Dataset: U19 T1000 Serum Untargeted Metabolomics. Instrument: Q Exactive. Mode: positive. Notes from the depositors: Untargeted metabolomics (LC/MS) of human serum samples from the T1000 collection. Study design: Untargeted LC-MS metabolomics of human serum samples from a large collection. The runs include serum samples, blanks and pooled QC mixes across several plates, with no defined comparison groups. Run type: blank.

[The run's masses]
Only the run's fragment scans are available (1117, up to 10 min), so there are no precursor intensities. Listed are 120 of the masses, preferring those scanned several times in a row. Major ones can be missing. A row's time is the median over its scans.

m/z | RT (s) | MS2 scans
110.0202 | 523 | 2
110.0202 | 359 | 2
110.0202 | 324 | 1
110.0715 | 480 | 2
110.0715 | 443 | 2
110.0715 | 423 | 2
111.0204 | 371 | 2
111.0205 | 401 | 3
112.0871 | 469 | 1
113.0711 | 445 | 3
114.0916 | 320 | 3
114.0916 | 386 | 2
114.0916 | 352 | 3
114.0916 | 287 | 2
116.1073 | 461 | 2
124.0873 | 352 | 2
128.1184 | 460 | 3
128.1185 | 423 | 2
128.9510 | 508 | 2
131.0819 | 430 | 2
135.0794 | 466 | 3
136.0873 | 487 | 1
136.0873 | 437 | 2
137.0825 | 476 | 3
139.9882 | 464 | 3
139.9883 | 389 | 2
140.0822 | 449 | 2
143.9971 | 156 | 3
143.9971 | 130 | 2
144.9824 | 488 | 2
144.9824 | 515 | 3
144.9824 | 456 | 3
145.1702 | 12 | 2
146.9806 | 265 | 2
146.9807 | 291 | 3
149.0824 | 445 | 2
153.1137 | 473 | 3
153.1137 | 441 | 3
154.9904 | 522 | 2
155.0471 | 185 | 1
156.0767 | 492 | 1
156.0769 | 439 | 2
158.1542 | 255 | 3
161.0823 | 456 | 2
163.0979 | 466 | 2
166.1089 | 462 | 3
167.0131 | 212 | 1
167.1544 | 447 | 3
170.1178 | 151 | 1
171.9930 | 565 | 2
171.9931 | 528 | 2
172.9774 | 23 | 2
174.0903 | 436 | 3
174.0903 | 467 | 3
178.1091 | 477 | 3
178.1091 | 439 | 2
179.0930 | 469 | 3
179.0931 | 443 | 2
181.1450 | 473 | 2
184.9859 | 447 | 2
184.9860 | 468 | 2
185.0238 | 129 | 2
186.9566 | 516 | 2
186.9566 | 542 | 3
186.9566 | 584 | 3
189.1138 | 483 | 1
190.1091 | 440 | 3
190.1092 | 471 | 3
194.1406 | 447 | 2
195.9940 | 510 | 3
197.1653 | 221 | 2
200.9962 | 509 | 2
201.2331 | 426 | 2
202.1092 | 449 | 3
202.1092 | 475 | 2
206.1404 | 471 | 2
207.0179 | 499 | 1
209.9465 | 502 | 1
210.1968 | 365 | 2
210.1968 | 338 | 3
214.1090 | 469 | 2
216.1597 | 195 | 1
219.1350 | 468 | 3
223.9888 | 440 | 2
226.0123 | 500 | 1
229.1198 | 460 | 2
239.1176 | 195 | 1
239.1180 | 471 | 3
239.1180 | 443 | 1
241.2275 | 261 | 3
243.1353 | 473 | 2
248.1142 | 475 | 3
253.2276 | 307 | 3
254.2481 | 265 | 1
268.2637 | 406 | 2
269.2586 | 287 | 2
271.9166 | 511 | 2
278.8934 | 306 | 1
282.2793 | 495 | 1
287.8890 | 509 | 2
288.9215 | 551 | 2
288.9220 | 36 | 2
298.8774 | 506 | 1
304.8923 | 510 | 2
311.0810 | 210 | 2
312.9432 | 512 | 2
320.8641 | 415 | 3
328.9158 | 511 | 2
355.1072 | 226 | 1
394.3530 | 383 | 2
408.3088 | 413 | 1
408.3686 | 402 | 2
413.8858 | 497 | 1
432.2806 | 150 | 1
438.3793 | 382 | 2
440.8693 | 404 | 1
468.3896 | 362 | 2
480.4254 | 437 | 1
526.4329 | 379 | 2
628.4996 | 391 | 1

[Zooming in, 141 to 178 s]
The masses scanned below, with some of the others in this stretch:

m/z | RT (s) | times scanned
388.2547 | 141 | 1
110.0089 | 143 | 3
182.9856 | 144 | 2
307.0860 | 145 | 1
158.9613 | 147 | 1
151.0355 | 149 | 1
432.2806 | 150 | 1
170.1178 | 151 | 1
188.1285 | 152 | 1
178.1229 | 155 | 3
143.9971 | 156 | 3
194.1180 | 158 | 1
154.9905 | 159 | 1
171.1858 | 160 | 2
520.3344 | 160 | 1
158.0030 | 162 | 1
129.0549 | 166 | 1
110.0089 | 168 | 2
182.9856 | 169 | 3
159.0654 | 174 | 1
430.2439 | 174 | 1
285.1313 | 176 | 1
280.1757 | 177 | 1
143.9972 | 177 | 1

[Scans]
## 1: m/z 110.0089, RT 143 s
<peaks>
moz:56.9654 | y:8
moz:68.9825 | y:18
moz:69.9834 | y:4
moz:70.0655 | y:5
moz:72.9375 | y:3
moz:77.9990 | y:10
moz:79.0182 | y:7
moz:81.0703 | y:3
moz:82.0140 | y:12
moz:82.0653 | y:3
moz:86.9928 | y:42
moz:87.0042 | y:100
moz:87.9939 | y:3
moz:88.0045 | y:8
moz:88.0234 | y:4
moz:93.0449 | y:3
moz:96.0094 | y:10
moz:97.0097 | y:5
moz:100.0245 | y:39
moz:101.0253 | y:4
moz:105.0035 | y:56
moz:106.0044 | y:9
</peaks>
Probably not a sample metabolite as such: magnesium adduct ion, MgC3H4NO2+. Estimated probability 0.94.

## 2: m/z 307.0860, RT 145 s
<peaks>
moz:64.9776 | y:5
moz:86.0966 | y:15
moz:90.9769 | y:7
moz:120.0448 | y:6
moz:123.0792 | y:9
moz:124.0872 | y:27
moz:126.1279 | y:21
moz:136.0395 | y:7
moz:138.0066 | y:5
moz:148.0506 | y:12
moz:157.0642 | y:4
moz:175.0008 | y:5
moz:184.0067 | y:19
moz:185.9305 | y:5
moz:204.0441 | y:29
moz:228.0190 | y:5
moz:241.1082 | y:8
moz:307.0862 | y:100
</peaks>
Fragments: 204.0441 C6H10N3O3S+, 124.0872 C6H10N3+. Tentatively Cc1cc(C)nc(NS(=O)(=O)c2ccc(NC=O)cc2)n1 (C13H14N4O3S, [M+H]+). Estimated probability 0.67. Likely class: Benzene and substituted derivatives.
Chance of each structure for C13H14N4O3S [M+H]+: 0.67 Cc1cc(C)nc(NS(=O)(=O)c2ccc(NC=O)cc2)n1 | 0.33 something else

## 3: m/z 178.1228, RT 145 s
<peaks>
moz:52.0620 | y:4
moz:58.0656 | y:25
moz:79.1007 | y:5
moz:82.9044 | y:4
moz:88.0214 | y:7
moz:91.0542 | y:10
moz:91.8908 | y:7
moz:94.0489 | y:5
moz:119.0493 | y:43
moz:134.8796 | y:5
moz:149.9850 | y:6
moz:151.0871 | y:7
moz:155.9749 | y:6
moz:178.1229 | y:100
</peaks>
Mass differences fit C3H9N to 119.0493. Composition C11H16NO+; not identified further. A better scan would help confirm this. Estimated probability 0.98.

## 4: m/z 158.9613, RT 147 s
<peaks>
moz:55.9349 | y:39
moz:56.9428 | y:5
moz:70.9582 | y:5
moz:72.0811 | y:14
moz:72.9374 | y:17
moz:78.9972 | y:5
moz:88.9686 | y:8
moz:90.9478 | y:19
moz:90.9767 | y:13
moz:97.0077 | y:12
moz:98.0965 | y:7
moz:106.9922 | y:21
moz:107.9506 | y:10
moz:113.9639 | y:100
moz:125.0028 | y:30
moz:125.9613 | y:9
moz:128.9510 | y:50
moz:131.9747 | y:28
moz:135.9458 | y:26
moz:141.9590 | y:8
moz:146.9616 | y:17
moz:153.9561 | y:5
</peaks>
Likely salt cluster ion. Estimated probability 0.80.

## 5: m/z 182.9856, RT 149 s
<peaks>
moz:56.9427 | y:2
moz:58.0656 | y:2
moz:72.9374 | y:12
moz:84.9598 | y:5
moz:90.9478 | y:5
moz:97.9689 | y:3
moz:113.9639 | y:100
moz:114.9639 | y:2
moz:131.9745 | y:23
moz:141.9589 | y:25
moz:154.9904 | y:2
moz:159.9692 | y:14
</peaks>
Likely inorganic or metal-containing ion. Estimated probability 0.80.

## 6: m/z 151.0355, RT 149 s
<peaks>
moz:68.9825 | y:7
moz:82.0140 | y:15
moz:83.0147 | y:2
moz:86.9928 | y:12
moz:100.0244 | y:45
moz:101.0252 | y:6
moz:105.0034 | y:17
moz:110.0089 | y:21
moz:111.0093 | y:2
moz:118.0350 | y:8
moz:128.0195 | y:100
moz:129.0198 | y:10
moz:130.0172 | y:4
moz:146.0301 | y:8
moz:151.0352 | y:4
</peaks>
Probably not a sample metabolite as such: magnesium adduct ion, MgC5H7N2O2+. Estimated probability 0.79.

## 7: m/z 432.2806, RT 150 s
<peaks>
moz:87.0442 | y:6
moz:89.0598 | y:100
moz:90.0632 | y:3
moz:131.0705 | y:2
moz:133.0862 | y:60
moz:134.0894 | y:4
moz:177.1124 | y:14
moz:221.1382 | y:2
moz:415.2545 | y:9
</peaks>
Fragment formulas: 415.2545 C18H39O10+, 177.1124 C8H17O4+, 133.0862 C6H13O3+, 89.0598 C4H9O2+, 87.0442 C4H7O2+. Likely Nonaethylene glycol, OCCOCCOCCOCCOCCOCCOCCOCCOCCO (C18H38O10, [M+NH4]+). Estimated probability 0.88. Likely class: Organooxygen compounds.
Chance of each structure for C18H38O10 [M+NH4]+: 0.88 Nonaethylene glycol, OCCOCCOCCOCCOCCOCCOCCOCCOCCO | 0.12 something else

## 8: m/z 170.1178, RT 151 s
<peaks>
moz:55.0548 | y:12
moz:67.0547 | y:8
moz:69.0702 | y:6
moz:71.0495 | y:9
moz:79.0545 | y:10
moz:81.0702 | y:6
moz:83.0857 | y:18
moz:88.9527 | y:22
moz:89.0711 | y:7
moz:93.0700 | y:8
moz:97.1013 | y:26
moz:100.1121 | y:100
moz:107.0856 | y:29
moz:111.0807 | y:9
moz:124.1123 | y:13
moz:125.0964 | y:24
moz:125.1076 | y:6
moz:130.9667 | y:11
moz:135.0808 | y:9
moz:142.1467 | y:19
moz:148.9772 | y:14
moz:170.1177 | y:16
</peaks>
Mass differences fit CH3NO to 125.0964, CH2O2 to 124.1123, C3H9NO2 to 79.0545. Likely formula C9H15NO2 ([M+H]+, ion C9H16NO2+). Estimated probability 0.80.

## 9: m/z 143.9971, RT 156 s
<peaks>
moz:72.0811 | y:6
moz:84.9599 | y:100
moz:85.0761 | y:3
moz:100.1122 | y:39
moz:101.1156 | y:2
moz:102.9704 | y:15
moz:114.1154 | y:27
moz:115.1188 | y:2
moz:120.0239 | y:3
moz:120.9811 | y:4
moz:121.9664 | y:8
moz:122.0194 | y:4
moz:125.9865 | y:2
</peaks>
No confident match or formula.

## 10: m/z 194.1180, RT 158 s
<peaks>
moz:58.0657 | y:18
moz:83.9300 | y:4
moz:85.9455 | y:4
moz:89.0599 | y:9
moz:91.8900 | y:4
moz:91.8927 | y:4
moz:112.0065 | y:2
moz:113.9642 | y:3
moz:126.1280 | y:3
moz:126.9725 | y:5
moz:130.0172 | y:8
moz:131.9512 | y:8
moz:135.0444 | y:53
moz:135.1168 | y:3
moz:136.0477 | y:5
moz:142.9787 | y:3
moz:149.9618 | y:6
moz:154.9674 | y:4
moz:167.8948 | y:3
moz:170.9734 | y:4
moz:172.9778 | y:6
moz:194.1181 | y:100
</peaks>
Mass differences fit C3H9N to 135.0444. Peaks explained: 135.0444 C8H7O2+, 58.0657 C3H8N+. Tentative composition C11H16NO2+. Estimated probability 0.62.
Chance of each structure: 0.34 (3-carboxyphenyl)methyl-trimethylazanium, C[N+](C)(C)Cc1cccc(C(=O)O)c1 as [M]+ | 0.12 (4-carboxyphenyl)methyl-trimethylazanium, C[N+](C)(C)Cc1ccc(C(=O)O)cc1 as [M]+ | 0.05 1,3-Benzodioxolylbutanamine, CCC(N)Cc1ccc2c(c1)OCO2 as [M+H]+ | 0.49 something else

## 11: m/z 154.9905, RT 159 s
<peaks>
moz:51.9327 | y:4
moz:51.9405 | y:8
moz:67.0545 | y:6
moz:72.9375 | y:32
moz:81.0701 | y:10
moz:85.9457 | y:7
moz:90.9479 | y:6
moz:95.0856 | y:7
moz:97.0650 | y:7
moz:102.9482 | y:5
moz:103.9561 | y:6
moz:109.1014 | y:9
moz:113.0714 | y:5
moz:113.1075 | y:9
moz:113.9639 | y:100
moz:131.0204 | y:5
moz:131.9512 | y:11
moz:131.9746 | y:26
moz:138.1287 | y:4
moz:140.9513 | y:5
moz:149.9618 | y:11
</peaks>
Likely inorganic or metal-containing ion. Estimated probability 0.80.

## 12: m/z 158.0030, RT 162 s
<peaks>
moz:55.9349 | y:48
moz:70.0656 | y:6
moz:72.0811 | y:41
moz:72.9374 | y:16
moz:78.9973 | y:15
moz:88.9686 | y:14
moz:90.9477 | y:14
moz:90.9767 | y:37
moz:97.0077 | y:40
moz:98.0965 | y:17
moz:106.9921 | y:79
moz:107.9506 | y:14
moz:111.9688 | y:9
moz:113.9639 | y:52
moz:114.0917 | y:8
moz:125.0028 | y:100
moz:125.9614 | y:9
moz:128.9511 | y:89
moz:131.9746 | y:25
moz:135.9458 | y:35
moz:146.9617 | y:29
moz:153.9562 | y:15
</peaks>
Likely inorganic or metal-containing ion. A better scan would help confirm this. Estimated probability 0.78.

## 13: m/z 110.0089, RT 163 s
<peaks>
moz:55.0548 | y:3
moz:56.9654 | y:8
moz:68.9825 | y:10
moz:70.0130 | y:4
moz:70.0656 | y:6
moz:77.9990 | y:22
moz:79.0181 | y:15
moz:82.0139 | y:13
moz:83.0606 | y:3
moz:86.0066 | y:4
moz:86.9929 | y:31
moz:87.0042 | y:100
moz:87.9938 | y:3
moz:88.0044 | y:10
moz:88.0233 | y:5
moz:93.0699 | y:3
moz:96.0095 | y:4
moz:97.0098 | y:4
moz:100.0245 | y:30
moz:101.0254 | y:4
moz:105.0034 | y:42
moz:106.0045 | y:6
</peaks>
Probably not a sample metabolite as such: magnesium adduct ion, MgC3H4NO2+. Estimated probability 0.94.

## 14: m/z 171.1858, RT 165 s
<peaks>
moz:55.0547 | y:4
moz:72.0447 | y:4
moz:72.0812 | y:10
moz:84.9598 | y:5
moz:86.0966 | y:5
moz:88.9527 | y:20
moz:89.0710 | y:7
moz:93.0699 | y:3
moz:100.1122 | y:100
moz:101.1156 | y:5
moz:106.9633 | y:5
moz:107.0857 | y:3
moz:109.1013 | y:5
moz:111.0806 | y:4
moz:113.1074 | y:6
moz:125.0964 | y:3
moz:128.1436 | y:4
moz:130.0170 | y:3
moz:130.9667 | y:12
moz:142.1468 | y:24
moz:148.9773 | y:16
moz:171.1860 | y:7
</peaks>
Likely formula C10H22N2 ([M+H]+, ion C10H23N2+). Estimated probability 0.86.

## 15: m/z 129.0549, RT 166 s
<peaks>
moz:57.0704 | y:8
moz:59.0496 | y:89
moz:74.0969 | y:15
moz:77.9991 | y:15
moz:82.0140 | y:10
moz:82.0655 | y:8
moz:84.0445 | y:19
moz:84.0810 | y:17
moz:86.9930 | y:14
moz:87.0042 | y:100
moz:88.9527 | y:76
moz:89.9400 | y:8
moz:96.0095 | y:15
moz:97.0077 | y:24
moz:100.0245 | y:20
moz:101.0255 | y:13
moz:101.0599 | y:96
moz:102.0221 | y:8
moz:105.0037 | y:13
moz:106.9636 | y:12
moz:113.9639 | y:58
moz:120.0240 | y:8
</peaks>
Mass differences fit CO to 101.0599. Small ions: 101.0599 C5H9O2+, 84.0445 C4H6NO+, 59.0496 C3H7O+, 57.0704 C4H9+. Commonly read as 84.0445 (glutamate or glutamine fragment), though other structures fit.

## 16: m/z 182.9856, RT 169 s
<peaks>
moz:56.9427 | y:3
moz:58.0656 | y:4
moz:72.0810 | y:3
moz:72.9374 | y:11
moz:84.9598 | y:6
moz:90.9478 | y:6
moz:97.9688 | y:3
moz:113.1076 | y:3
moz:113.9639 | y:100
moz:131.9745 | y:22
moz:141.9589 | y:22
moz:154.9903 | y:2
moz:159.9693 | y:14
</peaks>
Likely inorganic or metal-containing ion. Estimated probability 0.80.

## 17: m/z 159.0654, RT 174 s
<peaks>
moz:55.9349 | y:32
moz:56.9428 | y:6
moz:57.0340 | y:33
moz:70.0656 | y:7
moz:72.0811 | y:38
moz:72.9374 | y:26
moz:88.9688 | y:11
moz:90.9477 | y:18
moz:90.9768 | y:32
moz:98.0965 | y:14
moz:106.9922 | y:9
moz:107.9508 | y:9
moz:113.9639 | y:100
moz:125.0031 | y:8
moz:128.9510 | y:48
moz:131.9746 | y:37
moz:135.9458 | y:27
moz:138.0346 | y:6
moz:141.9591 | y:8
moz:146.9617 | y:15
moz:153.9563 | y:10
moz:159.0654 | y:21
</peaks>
Composition C7H11O4+; not identified further. A better scan would help confirm this. Some main peaks are unassigned, so the spectrum may be mixed.

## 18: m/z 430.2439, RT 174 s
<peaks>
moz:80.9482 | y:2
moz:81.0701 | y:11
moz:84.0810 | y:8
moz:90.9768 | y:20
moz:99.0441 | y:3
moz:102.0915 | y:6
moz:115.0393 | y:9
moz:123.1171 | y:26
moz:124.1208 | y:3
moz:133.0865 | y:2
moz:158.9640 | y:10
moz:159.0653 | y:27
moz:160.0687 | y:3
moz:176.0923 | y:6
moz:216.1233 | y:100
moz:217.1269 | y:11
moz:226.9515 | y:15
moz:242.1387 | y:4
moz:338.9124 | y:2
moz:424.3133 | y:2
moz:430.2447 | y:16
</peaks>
Likely COC(=O)CCC(=O)OCCN1C(C)(C)CC(OC(=O)CCC(=O)OC)CC1(C)C (C21H35NO8, [M+H]+). Estimated probability 0.76.
Chance of each structure for C21H35NO8 [M+H]+: 0.76 COC(=O)CCC(=O)OCCN1C(C)(C)CC(OC(=O)CCC(=O)OC)CC1(C)C | 0.24 something else

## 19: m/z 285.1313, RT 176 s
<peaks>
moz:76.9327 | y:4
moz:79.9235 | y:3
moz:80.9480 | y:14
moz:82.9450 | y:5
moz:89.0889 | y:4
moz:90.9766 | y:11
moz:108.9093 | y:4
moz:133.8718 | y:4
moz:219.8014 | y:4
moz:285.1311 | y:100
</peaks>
Tentative composition C12H22NaO6+. This ion alone may not settle the call.

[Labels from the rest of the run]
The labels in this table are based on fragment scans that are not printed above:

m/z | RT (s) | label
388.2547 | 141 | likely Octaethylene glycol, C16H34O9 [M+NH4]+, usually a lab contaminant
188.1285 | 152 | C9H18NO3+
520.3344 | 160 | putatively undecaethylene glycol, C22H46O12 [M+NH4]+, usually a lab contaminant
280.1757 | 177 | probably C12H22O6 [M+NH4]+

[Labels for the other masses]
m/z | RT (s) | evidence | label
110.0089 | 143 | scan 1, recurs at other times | probably a magnesium adduct ion (perhaps background, or a peak's tail)
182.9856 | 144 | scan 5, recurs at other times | probably an inorganic or metal-containing ion (perhaps background, or a peak's tail)
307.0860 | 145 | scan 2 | tentatively Cc1cc(C)nc(NS(=O)(=O)c2ccc(NC=O)cc2)n1, C13H14N4O3S [M+H]+
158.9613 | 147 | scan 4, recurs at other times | probably a salt cluster ion (perhaps background, or a peak's tail)
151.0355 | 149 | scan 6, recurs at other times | probably a magnesium adduct ion (perhaps background, or a peak's tail)
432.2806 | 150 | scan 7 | likely Nonaethylene glycol, C18H38O10 [M+NH4]+, usually a lab contaminant
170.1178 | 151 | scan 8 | probably C9H15NO2 [M+H]+
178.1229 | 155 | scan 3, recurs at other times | probably C11H16NO+ (perhaps background, or a peak's tail)
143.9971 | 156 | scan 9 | unknown
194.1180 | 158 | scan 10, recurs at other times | tentatively C11H16NO2+ (perhaps background, or a peak's tail)
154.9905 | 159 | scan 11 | probably an inorganic or metal-containing ion
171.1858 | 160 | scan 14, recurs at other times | probably C10H22N2 [M+H]+ (perhaps background, or a peak's tail)
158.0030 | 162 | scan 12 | probably an inorganic or metal-containing ion
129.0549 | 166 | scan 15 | unknown
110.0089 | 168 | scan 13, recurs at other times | probably a magnesium adduct ion (perhaps background, or a peak's tail)
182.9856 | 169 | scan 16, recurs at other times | probably an inorganic or metal-containing ion (perhaps background, or a peak's tail)
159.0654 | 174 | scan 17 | probably C7H11O4+ (the spectrum may be mixed)
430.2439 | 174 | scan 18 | likely COC(=O)CCC(=O)OCCN1C(C)(C)CC(OC(=O)CCC(=O)OC)CC1(C)C, C21H35NO8 [M+H]+, usually a lab contaminant
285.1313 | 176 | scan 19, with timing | probably [M+Na]+ of the molecule that gives 280.1757 (C12H22O6)
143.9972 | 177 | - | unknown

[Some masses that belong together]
- At 177 s, 2 masses probably come from one molecule, C12H22O6: 280.1757 [M+NH4]+ and 285.1313 [M+Na]+.